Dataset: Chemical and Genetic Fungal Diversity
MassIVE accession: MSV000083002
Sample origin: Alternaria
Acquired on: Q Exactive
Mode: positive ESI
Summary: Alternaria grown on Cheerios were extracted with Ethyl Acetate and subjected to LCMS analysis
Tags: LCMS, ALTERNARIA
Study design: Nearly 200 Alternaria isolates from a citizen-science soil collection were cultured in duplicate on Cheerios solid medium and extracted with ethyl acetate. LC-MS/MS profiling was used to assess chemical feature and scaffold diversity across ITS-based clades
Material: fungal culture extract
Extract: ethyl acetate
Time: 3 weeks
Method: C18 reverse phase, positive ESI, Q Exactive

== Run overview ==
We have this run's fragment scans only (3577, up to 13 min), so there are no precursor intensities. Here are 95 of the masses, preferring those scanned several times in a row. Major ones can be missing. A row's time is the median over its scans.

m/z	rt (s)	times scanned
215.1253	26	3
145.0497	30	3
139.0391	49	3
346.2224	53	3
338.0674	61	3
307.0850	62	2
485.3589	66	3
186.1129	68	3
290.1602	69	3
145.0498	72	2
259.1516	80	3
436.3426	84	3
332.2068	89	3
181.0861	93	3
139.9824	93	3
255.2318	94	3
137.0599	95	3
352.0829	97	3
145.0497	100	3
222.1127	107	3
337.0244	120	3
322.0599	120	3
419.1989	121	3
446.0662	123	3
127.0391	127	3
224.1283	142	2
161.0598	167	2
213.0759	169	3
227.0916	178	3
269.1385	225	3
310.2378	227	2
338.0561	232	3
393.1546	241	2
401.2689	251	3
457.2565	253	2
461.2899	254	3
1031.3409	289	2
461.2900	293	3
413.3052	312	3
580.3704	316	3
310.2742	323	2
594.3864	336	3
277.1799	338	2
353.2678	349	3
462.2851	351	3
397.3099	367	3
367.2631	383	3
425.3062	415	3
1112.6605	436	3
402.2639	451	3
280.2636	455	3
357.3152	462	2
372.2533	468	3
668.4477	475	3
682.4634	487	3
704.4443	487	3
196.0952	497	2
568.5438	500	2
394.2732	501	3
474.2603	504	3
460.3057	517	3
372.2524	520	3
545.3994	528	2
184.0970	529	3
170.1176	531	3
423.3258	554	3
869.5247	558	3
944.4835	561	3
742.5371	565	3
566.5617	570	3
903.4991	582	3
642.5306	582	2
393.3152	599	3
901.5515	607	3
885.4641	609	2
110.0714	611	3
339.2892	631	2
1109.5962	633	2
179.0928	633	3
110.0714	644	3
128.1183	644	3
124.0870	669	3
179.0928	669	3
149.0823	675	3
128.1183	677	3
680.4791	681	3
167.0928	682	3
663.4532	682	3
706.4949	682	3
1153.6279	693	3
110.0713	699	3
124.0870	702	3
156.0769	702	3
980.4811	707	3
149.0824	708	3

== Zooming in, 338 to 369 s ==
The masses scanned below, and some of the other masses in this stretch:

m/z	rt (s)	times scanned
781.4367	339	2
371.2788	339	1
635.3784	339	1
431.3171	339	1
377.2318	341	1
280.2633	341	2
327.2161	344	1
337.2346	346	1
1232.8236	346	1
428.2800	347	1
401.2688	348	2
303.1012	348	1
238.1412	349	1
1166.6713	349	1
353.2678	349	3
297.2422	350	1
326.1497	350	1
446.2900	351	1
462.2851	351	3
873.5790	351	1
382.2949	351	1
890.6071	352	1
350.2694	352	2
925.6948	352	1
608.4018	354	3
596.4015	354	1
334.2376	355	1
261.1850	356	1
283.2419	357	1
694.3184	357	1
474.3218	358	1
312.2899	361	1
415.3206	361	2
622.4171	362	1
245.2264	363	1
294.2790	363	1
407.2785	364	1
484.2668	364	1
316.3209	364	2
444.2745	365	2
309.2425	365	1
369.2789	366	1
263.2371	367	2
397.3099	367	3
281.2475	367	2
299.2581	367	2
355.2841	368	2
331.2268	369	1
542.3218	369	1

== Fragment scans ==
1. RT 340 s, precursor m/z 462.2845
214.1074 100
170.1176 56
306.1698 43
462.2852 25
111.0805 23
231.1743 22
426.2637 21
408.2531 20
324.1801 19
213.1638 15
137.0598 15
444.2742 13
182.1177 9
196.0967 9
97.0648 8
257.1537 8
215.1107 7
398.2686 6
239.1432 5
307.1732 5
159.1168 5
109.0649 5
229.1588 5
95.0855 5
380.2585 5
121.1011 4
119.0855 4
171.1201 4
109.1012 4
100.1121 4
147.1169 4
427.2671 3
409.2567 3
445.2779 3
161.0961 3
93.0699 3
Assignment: Ion formula C26H40NO6+; adduct and structure open.
Assigned peaks: 462.2852 precursor | 444.2742 C26H38NO5+ (loss of H2O) | 426.2637 C26H36NO4+ (loss of 2 H2O) | 408.2531 C26H34NO3+ (loss of 3 H2O) | 398.2686 C25H36NO3+ (loss of CH2O2 + H2O) | 380.2585 C25H34NO2+ | 324.1801 C17H26NO5+ (loss of C9H14O) | 306.1698 C17H24NO4+ (loss of C9H16O2) | 257.1537 C17H21O2+ | 239.1432 C17H19O+ | 231.1743 C16H23O+ | 229.1588 C16H21O+ | 214.1074 C10H16NO4+ | 213.1638 C16H21+ | 196.0967 C10H14NO3+ | 182.1177 C10H16NO2+ | 170.1176 C9H16NO2+ | 159.1168 C12H15+ | 137.0598 C8H9O2+ | 121.1011 C9H13+ | 119.0855 C9H11+ | 111.0805 C7H11O+ | 109.1012 C8H13+ | 109.0649 C7H9O+ | 97.0648 C6H9O+ | 95.0855 C7H11+

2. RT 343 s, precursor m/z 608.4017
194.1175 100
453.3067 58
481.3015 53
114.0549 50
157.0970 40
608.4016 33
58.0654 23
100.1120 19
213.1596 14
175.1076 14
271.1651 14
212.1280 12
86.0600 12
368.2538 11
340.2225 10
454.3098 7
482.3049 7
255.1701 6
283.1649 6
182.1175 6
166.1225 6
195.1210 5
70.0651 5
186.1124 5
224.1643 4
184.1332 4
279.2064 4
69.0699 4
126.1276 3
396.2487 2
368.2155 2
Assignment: Ion formula C31H54N5O7+; adduct and structure open. Class: Peptidomimetics.
Assigned peaks: 608.4016 precursor | 481.3015 C24H41N4O6+ (loss of C7H13NO) | 453.3067 C23H41N4O5+ (loss of C8H13NO2) | 368.2538 C19H34N3O4+ | 340.2225 C17H30N3O4+ | 283.1649 C14H23N2O4+ | 271.1651 C13H23N2O4+ | 255.1701 C13H23N2O3+ | 224.1643 C13H22NO2+ | 213.1596 C11H21N2O2+ | 212.1280 C11H18NO3+ | 194.1175 C11H16NO2+ | 186.1124 C9H16NO3+ | 184.1332 C10H18NO2+ | 182.1175 C10H16NO2+ | 175.1076 C7H15N2O3+ | 166.1225 C10H16NO+ | 157.0970 C7H13N2O2+ | 114.0549 C5H8NO2+ | 100.1120 C6H14N+ | 86.0600 C4H8NO+ | 70.0651 C4H8N+ | 58.0654 C3H8N+

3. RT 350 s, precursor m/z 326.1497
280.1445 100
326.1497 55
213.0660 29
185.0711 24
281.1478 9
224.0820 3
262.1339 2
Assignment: Ion C18H20N3O3+, likely [M+H]+ of C18H19N3O3; structure open.
Assigned peaks: 326.1497 precursor | 280.1445 C17H18N3O+ (loss of CH2O2) | 213.0660 C12H9N2O2+ (loss of C6H11NO) | 185.0711 C11H9N2O+ (loss of C7H11NO2)
Possible structures for C18H19N3O3 [M+H]+ (probability): CCC(C)C(NC(=O)c1cc2c(cn1)[nH]c1ccccc12)C(=O)O, p=5% | CC(C)CC(NC(=O)c1nccc2c1[nH]c1ccccc12)C(=O)O (in silico), p=4% | CC(C)CC(NC(=O)c1cc2c(cn1)[nH]c1ccccc12)C(=O)O, p=3% | none of these, p=88%

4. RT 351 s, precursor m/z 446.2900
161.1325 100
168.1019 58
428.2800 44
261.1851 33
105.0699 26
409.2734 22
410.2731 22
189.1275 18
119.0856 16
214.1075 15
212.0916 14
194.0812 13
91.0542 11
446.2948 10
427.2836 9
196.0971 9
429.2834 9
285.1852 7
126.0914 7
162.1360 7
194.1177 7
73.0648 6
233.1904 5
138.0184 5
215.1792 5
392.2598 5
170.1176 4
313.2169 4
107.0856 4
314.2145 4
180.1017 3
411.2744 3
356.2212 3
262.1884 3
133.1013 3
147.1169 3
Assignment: Ion formula C26H40NO5+; adduct and structure open.
Assigned peaks: 446.2948 precursor | 428.2800 C26H38NO4+ (loss of H2O) | 392.2598 C26H34NO2+ (loss of 3 H2O) | 313.2169 C21H29O2+ (loss of C5H11NO3) | 285.1852 C19H25O2+ (loss of C7H15NO3) | 261.1851 C17H25O2+ (loss of C9H15NO3) | 233.1904 C16H25O+ | 215.1792 C16H23+ | 214.1075 C10H16NO4+ | 212.0916 C10H14NO4+ | 196.0971 C10H14NO3+ | 194.1177 C11H16NO2+ | 194.0812 C10H12NO3+ | 189.1275 C13H17O+ | 170.1176 C9H16NO2+ | 168.1019 C9H14NO2+ | 161.1325 C12H17+ | 138.0184 C6H4NO3+ | 126.0914 C7H12NO+ | 119.0856 C9H11+ | 105.0699 C8H9+ | 91.0542 C7H7+ | 73.0648 C4H9O+

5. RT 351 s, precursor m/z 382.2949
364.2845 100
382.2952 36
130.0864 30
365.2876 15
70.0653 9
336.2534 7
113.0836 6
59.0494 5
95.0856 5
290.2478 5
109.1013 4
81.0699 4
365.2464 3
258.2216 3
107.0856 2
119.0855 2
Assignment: Ion formula C22H40NO4+; adduct and structure open.
Assigned peaks: 382.2952 precursor | 364.2845 C22H38NO3+ (loss of H2O) | 336.2534 C20H34NO3+ (loss of C2H6O) | 290.2478 C19H32NO+ (loss of C3H8O3) | 130.0864 C6H12NO2+ | 95.0856 C7H11+ | 70.0653 C4H8N+ | 59.0494 C3H7O+

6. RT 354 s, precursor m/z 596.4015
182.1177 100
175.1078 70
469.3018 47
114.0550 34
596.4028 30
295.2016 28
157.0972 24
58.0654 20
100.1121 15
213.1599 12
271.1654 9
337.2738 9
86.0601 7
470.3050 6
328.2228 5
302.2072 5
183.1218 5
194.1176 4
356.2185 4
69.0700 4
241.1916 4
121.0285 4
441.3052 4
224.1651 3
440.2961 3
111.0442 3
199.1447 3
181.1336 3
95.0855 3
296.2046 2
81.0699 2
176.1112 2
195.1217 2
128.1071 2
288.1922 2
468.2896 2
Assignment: Ion C30H54N5O7+, likely [M+H]+ of C30H53N5O7; structure open. Class: Peptidomimetics.
Assigned peaks: 596.4028 precursor | 469.3018 C23H41N4O6+ (loss of C7H13NO) | 337.2738 C21H37O3+ | 328.2228 C16H30N3O4+ | 302.2072 C14H28N3O4+ | 295.2016 C16H27N2O3+ | 271.1654 C13H23N2O4+ | 213.1599 C11H21N2O2+ | 182.1177 C10H16NO2+ | 175.1078 C7H15N2O3+ | 157.0972 C7H13N2O2+ | 114.0550 C5H8NO2+ | 100.1121 C6H14N+ | 86.0601 C4H8NO+ | 58.0654 C3H8N+

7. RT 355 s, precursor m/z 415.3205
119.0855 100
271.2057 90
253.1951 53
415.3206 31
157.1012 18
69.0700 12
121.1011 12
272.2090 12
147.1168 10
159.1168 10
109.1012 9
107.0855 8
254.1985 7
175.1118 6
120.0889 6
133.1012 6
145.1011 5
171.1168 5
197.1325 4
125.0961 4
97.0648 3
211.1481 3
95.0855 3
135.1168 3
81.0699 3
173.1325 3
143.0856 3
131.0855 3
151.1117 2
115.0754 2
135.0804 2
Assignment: [M+H]+ of C27H42O3. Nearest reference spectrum diosgenin, C1CC2(C)C(=CCC3C2CCC2(C)C3CC3OC4(CCC(C)CO4)C(C)C32)CC1O; the fit is partial, so an isomer is as likely. Compound class: Lipids and lipid-like molecules > Prenol lipids.
Assigned peaks: 415.3206 precursor | 271.2057 C19H27O+ (loss of C8H16O2) | 253.1951 C19H25+ (loss of C8H18O3) | 211.1481 C16H19+ | 197.1325 C15H17+ | 175.1118 C12H15O+ | 173.1325 C13H17+ | 171.1168 C13H15+ | 159.1168 C12H15+ | 157.1012 C12H13+ | 151.1117 C10H15O+ | 147.1168 C11H15+ | 145.1011 C11H13+ | 143.0856 C11H11+ | 135.1168 C10H15+ | 133.1012 C10H13+ | 131.0855 C10H11+ | 121.1011 C9H13+ | 119.0855 C9H11+ | 109.1012 C8H13+ | 107.0855 C8H11+ | 95.0855 C7H11+ | 81.0699 C6H9+

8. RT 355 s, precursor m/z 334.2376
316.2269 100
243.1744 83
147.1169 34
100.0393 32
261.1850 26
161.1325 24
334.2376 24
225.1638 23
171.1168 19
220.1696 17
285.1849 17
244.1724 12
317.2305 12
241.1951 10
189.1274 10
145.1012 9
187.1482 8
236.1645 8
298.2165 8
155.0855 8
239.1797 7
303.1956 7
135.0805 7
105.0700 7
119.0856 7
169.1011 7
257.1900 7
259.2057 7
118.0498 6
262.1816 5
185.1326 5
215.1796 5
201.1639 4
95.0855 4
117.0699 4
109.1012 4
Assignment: Ion formula C20H32NO3+; adduct and structure open.
Assigned peaks: 334.2376 precursor | 316.2269 C20H30NO2+ (loss of H2O) | 303.1956 C19H27O3+ (loss of CH5N) | 298.2165 C20H28NO+ (loss of 2 H2O) | 285.1849 C19H25O2+ | 261.1850 C17H25O2+ (loss of C3H7NO) | 259.2057 C18H27O+ (loss of C2H5NO2) | 257.1900 C18H25O+ (loss of C2H7NO2) | 243.1744 C17H23O+ (loss of C3H9NO2) | 241.1951 C18H25+ (loss of C2H7NO3) | 239.1797 C18H23+ | 236.1645 C14H22NO2+ (loss of C6H10O) | 225.1638 C17H21+ | 220.1696 C14H22NO+ (loss of C6H10O2) | 215.1796 C16H23+ (loss of C4H9NO3) | 201.1639 C15H21+ (loss of C5H11NO3) | 189.1274 C13H17O+ (loss of C7H15NO2) | 187.1482 C14H19+ (loss of C6H13NO3) | 185.1326 C14H17+ (loss of C6H15NO3) | 171.1168 C13H15+ (loss of C7H17NO3) | 169.1011 C13H13+ | 161.1325 C12H17+ (loss of C8H15NO3) | 155.0855 C12H11+ | 147.1169 C11H15+ (loss of C9H17NO3) | 145.1012 C11H13+ (loss of C9H19NO3) | 135.0805 C9H11O+ (loss of C11H21NO2) | 119.0856 C9H11+ | 118.0498 C4H8NO3+ | 117.0699 C9H9+ | 105.0700 C8H9+ | 100.0393 C4H6NO2+ | 95.0855 C7H11+

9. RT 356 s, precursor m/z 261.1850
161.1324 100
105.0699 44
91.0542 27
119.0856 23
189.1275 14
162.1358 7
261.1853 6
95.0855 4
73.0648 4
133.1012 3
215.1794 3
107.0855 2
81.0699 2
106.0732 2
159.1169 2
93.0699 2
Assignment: Ion formula C17H25O2+; adduct and structure open.
Assigned peaks: 261.1853 precursor | 189.1275 C13H17O+ (loss of C4H8O) | 161.1324 C12H17+ (loss of C5H8O2) | 119.0856 C9H11+ (loss of C8H14O2) | 105.0699 C8H9+ (loss of C9H16O2) | 91.0542 C7H7+ (loss of C10H18O2)

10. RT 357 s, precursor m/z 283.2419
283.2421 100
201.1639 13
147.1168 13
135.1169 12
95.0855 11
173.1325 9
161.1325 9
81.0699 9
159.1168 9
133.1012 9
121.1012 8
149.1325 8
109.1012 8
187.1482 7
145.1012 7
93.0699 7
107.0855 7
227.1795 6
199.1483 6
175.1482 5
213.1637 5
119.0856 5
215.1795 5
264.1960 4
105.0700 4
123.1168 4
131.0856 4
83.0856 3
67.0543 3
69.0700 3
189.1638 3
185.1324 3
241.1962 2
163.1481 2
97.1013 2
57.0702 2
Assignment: Ion formula C21H31+; adduct and structure open.
Assigned peaks: 283.2421 precursor | 241.1962 C18H25+ (loss of C3H6) | 227.1795 C17H23+ (loss of C4H8) | 215.1795 C16H23+ (loss of C5H8) | 213.1637 C16H21+ (loss of C5H10) | 201.1639 C15H21+ (loss of C6H10) | 199.1483 C15H19+ (loss of C6H12) | 189.1638 C14H21+ (loss of C7H10) | 187.1482 C14H19+ (loss of C7H12) | 185.1324 C14H17+ (loss of C7H14) | 175.1482 C13H19+ (loss of C8H12) | 173.1325 C13H17+ (loss of C8H14) | 163.1481 C12H19+ (loss of C9H12) | 161.1325 C12H17+ (loss of C9H14) | 159.1168 C12H15+ (loss of C9H16) | 149.1325 C11H17+ (loss of C10H14) | 147.1168 C11H15+ (loss of C10H16) | 145.1012 C11H13+ (loss of C10H18) | 135.1169 C10H15+ (loss of C11H16) | 133.1012 C10H13+ (loss of C11H18) | 131.0856 C10H11+ (loss of C11H20) | 123.1168 C9H15+ (loss of C12H16) | 121.1012 C9H13+ (loss of C12H18) | 119.0856 C9H11+ (loss of C12H20) | 109.1012 C8H13+ (loss of C13H18) | 107.0855 C8H11+ (loss of C13H20) | 105.0700 C8H9+ (loss of C13H22) | 97.1013 C7H13+ (loss of C14H18) | 95.0855 C7H11+ (loss of C14H20) | 93.0699 C7H9+ (loss of C14H22) | 83.0856 C6H11+ | 81.0699 C6H9+ | 69.0700 C5H9+ | 67.0543 C5H7+ | 57.0702 C4H9+
Possible structures for C21H34O2 [M+H-2H2O]+ (probability): C=CC1CCC2C3C(O)CC4CC(O)CCC4(C)C3CCC12C, p=8% | C=CC1CCC2C3CCC4CC(O)CCC4(C)C3CC(O)C12C, p=8% | none of these, p=84%

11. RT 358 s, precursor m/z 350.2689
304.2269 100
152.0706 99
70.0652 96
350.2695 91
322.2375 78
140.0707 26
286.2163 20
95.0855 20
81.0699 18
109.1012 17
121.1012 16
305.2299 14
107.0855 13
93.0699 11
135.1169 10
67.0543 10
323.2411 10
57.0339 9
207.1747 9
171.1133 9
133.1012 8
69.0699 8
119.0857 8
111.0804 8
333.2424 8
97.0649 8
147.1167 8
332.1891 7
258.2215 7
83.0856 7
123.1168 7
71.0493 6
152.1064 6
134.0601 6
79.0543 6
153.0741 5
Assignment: Ion formula C21H36NO3+; adduct and structure open.
Assigned peaks: 350.2695 precursor | 333.2424 C21H33O3+ (loss of NH3) | 322.2375 C19H32NO3+ (loss of C2H4) | 304.2269 C19H30NO2+ (loss of C2H6O) | 286.2163 C19H28NO+ | 258.2215 C18H28N+ (loss of C3H8O3) | 207.1747 C14H23O+ (loss of C7H13NO2) | 152.1064 C9H14NO+ (loss of C12H22O2) | 152.0706 C8H10NO2+ (loss of C13H26O) | 147.1167 C11H15+ | 140.0707 C7H10NO2+ | 135.1169 C10H15+ | 134.0601 C8H8NO+ | 133.1012 C10H13+ | 123.1168 C9H15+ | 121.1012 C9H13+ | 119.0857 C9H11+ | 111.0804 C7H11O+ | 109.1012 C8H13+ | 107.0855 C8H11+ | 97.0649 C6H9O+ | 95.0855 C7H11+ | 93.0699 C7H9+ | 83.0856 C6H11+ | 81.0699 C6H9+ | 79.0543 C6H7+ | 71.0493 C4H7O+ | 70.0652 C4H8N+ | 69.0699 C5H9+ | 67.0543 C5H7+ | 57.0339 C3H5O+

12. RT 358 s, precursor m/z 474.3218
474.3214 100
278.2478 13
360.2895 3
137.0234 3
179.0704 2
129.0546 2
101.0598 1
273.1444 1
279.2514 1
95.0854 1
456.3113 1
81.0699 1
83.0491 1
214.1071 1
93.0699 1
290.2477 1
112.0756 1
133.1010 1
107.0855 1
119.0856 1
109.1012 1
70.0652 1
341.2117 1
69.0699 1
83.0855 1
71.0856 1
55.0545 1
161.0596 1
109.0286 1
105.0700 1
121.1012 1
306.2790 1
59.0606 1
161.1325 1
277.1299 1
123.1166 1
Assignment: Best ion formula, uncertain: C28H44NO5+.
Assigned peaks: 474.3214 precursor | 456.3113 C28H42NO4+ (loss of H2O) | 360.2895 C23H38NO2+ (loss of C5H6O3) | 341.2117 C22H29O3+ (loss of C6H15NO2) | 306.2790 C20H36NO+ (loss of C8H8O4) | 290.2477 C19H32NO+ (loss of C9H12O4) | 278.2478 C18H32NO+ (loss of C10H12O4) | 214.1071 C10H16NO4+ | 179.0704 C10H11O3+ | 161.1325 C12H17+ | 161.0596 C10H9O2+ | 137.0234 C7H5O3+ | 133.1010 C10H13+ | 129.0546 C6H9O3+ | 123.1166 C9H15+ | 121.1012 C9H13+ | 119.0856 C9H11+ | 112.0756 C6H10NO+ | 109.1012 C8H13+ | 109.0286 C6H5O2+ | 107.0855 C8H11+ | 105.0700 C8H9+ | 101.0598 C5H9O2+ | 95.0854 C7H11+ | 93.0699 C7H9+ | 83.0855 C6H11+ | 83.0491 C5H7O+ | 81.0699 C6H9+ | 71.0856 C5H11+ | 70.0652 C4H8N+ | 69.0699 C5H9+ | 55.0545 C4H7+

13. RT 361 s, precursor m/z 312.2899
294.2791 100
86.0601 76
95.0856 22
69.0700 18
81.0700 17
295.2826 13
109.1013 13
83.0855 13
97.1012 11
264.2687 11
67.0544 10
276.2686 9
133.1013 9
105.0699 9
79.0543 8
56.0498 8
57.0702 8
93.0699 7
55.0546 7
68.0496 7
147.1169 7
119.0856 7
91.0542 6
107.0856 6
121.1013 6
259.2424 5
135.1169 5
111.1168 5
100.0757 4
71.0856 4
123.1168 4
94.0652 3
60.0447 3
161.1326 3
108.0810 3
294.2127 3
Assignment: Tentatively the lipid SPB 19:2;O2 (C19H37NO2, [M+H]+).
Assigned peaks: 294.2791 C19H36NO+ (loss of H2O) | 276.2686 C19H34N+ (loss of 2 H2O) | 264.2687 C18H34N+ (loss of CH4O2) | 259.2424 C19H31+ (loss of 2 H2O + NH3) | 147.1169 C11H15+ | 135.1169 C10H15+ | 133.1013 C10H13+ | 121.1013 C9H13+ | 119.0856 C9H11+ | 111.1168 C8H15+ | 109.1013 C8H13+ | 107.0856 C8H11+ | 105.0699 C8H9+ | 100.0757 C5H10NO+ | 97.1012 C7H13+ | 95.0856 C7H11+ | 93.0699 C7H9+ | 91.0542 C7H7+ | 86.0601 C4H8NO+ | 83.0855 C6H11+ | 81.0700 C6H9+ | 79.0543 C6H7+ | 71.0856 C5H11+ | 69.0700 C5H9+ | 68.0496 C4H6N+ | 67.0544 C5H7+ | 57.0702 C4H9+ | 56.0498 C3H6N+ | 55.0546 C4H7+

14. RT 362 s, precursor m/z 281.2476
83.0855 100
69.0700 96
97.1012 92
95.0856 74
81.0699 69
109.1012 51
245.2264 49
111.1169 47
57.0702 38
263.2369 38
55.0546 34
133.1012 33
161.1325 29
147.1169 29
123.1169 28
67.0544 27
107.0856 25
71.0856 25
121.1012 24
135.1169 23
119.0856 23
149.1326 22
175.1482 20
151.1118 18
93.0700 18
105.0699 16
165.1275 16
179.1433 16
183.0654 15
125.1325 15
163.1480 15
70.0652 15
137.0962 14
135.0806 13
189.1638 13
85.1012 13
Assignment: [M+H]+ of FA 18:2, C18H32O2; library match, given at the level the spectrum supports. Compound class: fatty acid.
Assigned peaks: 263.2369 C18H31O+ (loss of H2O) | 245.2264 C18H29+ (loss of 2 H2O) | 179.1433 C12H19O+ (loss of C6H14O) | 165.1275 C11H17O+ (loss of C7H16O) | 163.1480 C12H19+ (loss of C6H14O2) | 151.1118 C10H15O+ (loss of C8H18O) | 149.1326 C11H17+ (loss of C7H16O2) | 147.1169 C11H15+ | 137.0962 C9H13O+ (loss of C9H20O) | 135.1169 C10H15+ (loss of C8H18O2) | 133.1012 C10H13+ | 125.1325 C9H17+ (loss of C9H16O2) | 123.1169 C9H15+ (loss of C9H18O2) | 121.1012 C9H13+ (loss of C9H20O2) | 119.0856 C9H11+ | 111.1169 C8H15+ (loss of C10H18O2) | 109.1012 C8H13+ (loss of C10H20O2) | 107.0856 C8H11+ (loss of C10H22O2) | 105.0699 C8H9+ | 97.1012 C7H13+ (loss of C11H20O2) | 95.0856 C7H11+ (loss of C11H22O2) | 93.0700 C7H9+ (loss of C11H24O2) | 85.1012 C6H13+ (loss of C12H20O2) | 83.0855 C6H11+ (loss of C12H22O2) | 81.0699 C6H9+ | 71.0856 C5H11+ | 69.0700 C5H9+ | 67.0544 C5H7+ | 57.0702 C4H9+

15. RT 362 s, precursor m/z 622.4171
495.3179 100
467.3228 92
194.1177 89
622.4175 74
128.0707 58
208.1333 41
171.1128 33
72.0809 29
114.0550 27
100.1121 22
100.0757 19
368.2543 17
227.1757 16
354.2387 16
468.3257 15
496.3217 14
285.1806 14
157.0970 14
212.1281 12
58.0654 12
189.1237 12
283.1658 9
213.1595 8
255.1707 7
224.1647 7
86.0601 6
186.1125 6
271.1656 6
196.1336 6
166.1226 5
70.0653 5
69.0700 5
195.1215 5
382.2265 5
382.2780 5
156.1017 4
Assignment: Ion C32H56N5O7+, likely [M+H]+ of C32H55N5O7; structure open. Class: Peptidomimetics.
Assigned peaks: 622.4175 precursor | 495.3179 C25H43N4O6+ (loss of C7H13NO) | 467.3228 C24H43N4O5+ (loss of C8H13NO2) | 368.2543 C19H34N3O4+ | 354.2387 C18H32N3O4+ | 285.1806 C14H25N2O4+ | 283.1658 C14H23N2O4+ | 271.1656 C13H23N2O4+ | 255.1707 C13H23N2O3+ | 227.1757 C12H23N2O2+ | 224.1647 C13H22NO2+ | 213.1595 C11H21N2O2+ | 212.1281 C11H18NO3+ | 208.1333 C12H18NO2+ | 196.1336 C11H18NO2+ | 194.1177 C11H16NO2+ | 189.1237 C8H17N2O3+ | 186.1125 C9H16NO3+ | 171.1128 C8H15N2O2+ | 166.1226 C10H16NO+ | 157.0970 C7H13N2O2+ | 156.1017 C8H14NO2+ | 128.0707 C6H10NO2+ | 114.0550 C5H8NO2+ | 100.1121 C6H14N+ | 100.0757 C5H10NO+ | 86.0601 C4H8NO+ | 72.0809 C4H10N+ | 70.0653 C4H8N+ | 69.0700 C5H9+ | 58.0654 C3H8N+

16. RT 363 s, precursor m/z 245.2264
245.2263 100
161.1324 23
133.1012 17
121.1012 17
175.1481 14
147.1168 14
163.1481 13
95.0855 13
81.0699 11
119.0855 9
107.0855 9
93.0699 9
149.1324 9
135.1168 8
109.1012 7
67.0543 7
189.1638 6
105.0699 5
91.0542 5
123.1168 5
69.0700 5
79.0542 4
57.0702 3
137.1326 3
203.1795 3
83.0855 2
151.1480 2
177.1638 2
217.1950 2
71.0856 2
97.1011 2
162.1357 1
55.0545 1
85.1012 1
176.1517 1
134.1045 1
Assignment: Elutes with scan 14, and together they fit one molecule, C18H32O2, as [M+H]+ there and [M+H-2H2O]+ here. So this ion is probably C18H29+.
Assigned peaks: 245.2263 precursor | 217.1950 C16H25+ (loss of C2H4) | 203.1795 C15H23+ (loss of C3H6) | 189.1638 C14H21+ (loss of C4H8) | 177.1638 C13H21+ (loss of C5H8) | 175.1481 C13H19+ (loss of C5H10) | 163.1481 C12H19+ (loss of C6H10) | 161.1324 C12H17+ (loss of C6H12) | 151.1480 C11H19+ (loss of C7H10) | 149.1324 C11H17+ (loss of C7H12) | 147.1168 C11H15+ (loss of C7H14) | 137.1326 C10H17+ (loss of C8H12) | 135.1168 C10H15+ (loss of C8H14) | 133.1012 C10H13+ (loss of C8H16) | 123.1168 C9H15+ (loss of C9H14) | 121.1012 C9H13+ (loss of C9H16) | 119.0855 C9H11+ (loss of C9H18) | 109.1012 C8H13+ (loss of C10H16) | 107.0855 C8H11+ (loss of C10H18) | 105.0699 C8H9+ (loss of C10H20) | 97.1011 C7H13+ (loss of C11H16) | 95.0855 C7H11+ (loss of C11H18) | 93.0699 C7H9+ (loss of C11H20) | 91.0542 C7H7+ (loss of C11H22) | 85.1012 C6H13+ (loss of C12H16) | 83.0855 C6H11+ (loss of C12H18) | 81.0699 C6H9+ (loss of C12H20) | 79.0542 C6H7+ (loss of C12H22) | 71.0856 C5H11+ (loss of C13H18) | 69.0700 C5H9+ (loss of C13H20) | 67.0543 C5H7+ (loss of C13H22) | 57.0702 C4H9+ (loss of C14H20) | 55.0545 C4H7+ (loss of C14H22)

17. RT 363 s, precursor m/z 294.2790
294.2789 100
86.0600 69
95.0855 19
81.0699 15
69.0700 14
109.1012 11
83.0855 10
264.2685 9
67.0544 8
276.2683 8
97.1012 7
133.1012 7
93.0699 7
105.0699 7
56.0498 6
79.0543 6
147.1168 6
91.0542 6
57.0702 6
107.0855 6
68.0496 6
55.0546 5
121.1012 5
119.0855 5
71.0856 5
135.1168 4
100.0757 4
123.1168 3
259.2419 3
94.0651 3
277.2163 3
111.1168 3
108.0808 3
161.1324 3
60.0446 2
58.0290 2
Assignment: Elutes with scan 13, and the two masses fit one molecule, C19H37NO2, as [M+H]+ there and [M+H-H2O]+ here. So this ion is probably C19H36NO+.
Assigned peaks: 294.2789 precursor | 276.2683 C19H34N+ (loss of H2O) | 264.2685 C18H34N+ (loss of CH2O) | 259.2419 C19H31+ (loss of H2O + NH3) | 147.1168 C11H15+ | 135.1168 C10H15+ (loss of C9H21NO) | 133.1012 C10H13+ | 123.1168 C9H15+ (loss of C10H21NO) | 121.1012 C9H13+ (loss of C10H23NO) | 119.0855 C9H11+ | 109.1012 C8H13+ (loss of C11H23NO) | 107.0855 C8H11+ (loss of C11H25NO) | 105.0699 C8H9+ | 100.0757 C5H10NO+ (loss of C14H26) | 97.1012 C7H13+ (loss of C12H23NO) | 95.0855 C7H11+ (loss of C12H25NO) | 94.0651 C6H8N+ | 93.0699 C7H9+ | 91.0542 C7H7+ | 86.0600 C4H8NO+ | 83.0855 C6H11+ | 81.0699 C6H9+ | 79.0543 C6H7+ | 71.0856 C5H11+ | 69.0700 C5H9+ | 68.0496 C4H6N+ | 67.0544 C5H7+ | 57.0702 C4H9+ | 56.0498 C3H6N+ | 55.0546 C4H7+

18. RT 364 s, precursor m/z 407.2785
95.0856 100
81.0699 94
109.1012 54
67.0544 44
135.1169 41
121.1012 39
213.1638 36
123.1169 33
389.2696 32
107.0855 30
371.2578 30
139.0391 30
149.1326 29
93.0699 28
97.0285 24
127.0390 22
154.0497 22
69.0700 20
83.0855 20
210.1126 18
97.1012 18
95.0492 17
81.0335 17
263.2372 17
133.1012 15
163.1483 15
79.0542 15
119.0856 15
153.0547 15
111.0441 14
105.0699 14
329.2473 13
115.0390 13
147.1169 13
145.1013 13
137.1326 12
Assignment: Best ion formula, uncertain: C24H39O5+.
Assigned peaks: 389.2696 C24H37O4+ (loss of H2O) | 371.2578 C24H35O3+ (loss of 2 H2O) | 329.2473 C22H33O2+ (loss of C2H6O3) | 263.2372 C18H31O+ (loss of C6H8O4) | 213.1638 C16H21+ (loss of C8H18O5) | 163.1483 C12H19+ | 153.0547 C8H9O3+ | 149.1326 C11H17+ | 147.1169 C11H15+ | 145.1013 C11H13+ | 139.0391 C7H7O3+ | 137.1326 C10H17+ | 135.1169 C10H15+ | 133.1012 C10H13+ | 127.0390 C6H7O3+ | 123.1169 C9H15+ | 121.1012 C9H13+ | 119.0856 C9H11+ | 115.0390 C5H7O3+ | 111.0441 C6H7O2+ | 109.1012 C8H13+ | 107.0855 C8H11+ | 105.0699 C8H9+ | 97.1012 C7H13+ | 97.0285 C5H5O2+ | 95.0856 C7H11+ | 95.0492 C6H7O+ | 93.0699 C7H9+ | 83.0855 C6H11+ | 81.0699 C6H9+ | 81.0335 C5H5O+ | 79.0542 C6H7+ | 69.0700 C5H9+ | 67.0544 C5H7+

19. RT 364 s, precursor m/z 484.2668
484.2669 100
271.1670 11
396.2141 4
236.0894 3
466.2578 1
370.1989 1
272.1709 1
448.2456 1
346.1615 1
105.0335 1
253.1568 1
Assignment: Ion C26H39NNaO6+, likely [M+Na]+ of C26H39NO6; structure open.
Assigned peaks: 484.2669 precursor | 466.2578 C26H37NNaO5+ (loss of H2O) | 396.2141 C22H31NNaO4+ (loss of C4H8O2) | 370.1989 C20H29NNaO4+ (loss of C6H10O2) | 346.1615 C17H25NNaO5+ (loss of C9H14O) | 271.1670 C16H24NaO2+ | 253.1568 C16H22NaO+ | 236.0894 C10H15NNaO4+ | 105.0335 C7H5O+

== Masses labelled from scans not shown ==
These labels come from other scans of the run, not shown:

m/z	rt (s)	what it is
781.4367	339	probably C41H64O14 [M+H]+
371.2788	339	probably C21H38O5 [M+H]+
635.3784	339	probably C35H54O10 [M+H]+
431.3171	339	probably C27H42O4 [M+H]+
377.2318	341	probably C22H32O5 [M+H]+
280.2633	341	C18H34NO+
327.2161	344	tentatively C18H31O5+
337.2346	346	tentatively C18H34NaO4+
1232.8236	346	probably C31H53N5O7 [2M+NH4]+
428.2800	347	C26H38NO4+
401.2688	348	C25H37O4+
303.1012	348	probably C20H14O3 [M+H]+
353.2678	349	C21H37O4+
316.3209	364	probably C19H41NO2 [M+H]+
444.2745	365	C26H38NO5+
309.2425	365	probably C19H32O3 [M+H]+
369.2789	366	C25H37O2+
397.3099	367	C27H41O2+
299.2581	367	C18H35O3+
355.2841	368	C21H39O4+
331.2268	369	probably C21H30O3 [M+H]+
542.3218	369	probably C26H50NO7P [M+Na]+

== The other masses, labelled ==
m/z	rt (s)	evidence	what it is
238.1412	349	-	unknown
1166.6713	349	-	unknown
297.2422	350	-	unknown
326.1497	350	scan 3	probably C18H19N3O3 [M+H]+
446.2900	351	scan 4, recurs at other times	C26H40NO5+ (perhaps background, or a peak's tail)
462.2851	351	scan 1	C26H40NO6+
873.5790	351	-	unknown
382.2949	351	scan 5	C22H40NO4+
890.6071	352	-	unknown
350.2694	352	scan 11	C21H36NO3+
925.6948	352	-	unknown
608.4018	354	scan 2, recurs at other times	C31H54N5O7+ (perhaps background, or a peak's tail)
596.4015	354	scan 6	probably C30H53N5O7 [M+H]+
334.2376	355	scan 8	C20H32NO3+
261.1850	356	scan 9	C17H25O2+
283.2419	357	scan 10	C21H31+
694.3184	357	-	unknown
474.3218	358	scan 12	tentatively C28H44NO5+
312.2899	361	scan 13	tentatively SPB 19:2;O2, C19H37NO2 [M+H]+
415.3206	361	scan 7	tentatively diosgenin or an isomer, C27H42O3 [M+H]+
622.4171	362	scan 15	probably C32H55N5O7 [M+H]+
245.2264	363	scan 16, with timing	probably [M+H-2H2O]+ of the molecule that gives 281.2475 (putatively FA 18:2)
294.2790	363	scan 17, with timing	probably [M+H-H2O]+ of the molecule that gives 312.2899 (tentatively SPB 19:2;O2)
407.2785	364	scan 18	tentatively C24H39O5+
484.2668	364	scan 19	probably C26H39NO6 [M+Na]+
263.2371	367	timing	probably [M+H-H2O]+ of the molecule that gives 281.2475 (putatively FA 18:2)
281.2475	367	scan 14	putatively FA 18:2, C18H32O2 [M+H]+

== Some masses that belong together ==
- At 361 s, 2 masses probably come from one molecule, tentatively SPB 19:2;O2 (C19H37NO2): 312.2899 [M+H]+ and 294.2790 [M+H-H2O]+.
- At 367 s, 3 masses probably come from one molecule, putatively FA 18:2 (C18H32O2): 281.2475 [M+H]+, 263.2371 [M+H-H2O]+ and 245.2264 [M+H-2H2O]+.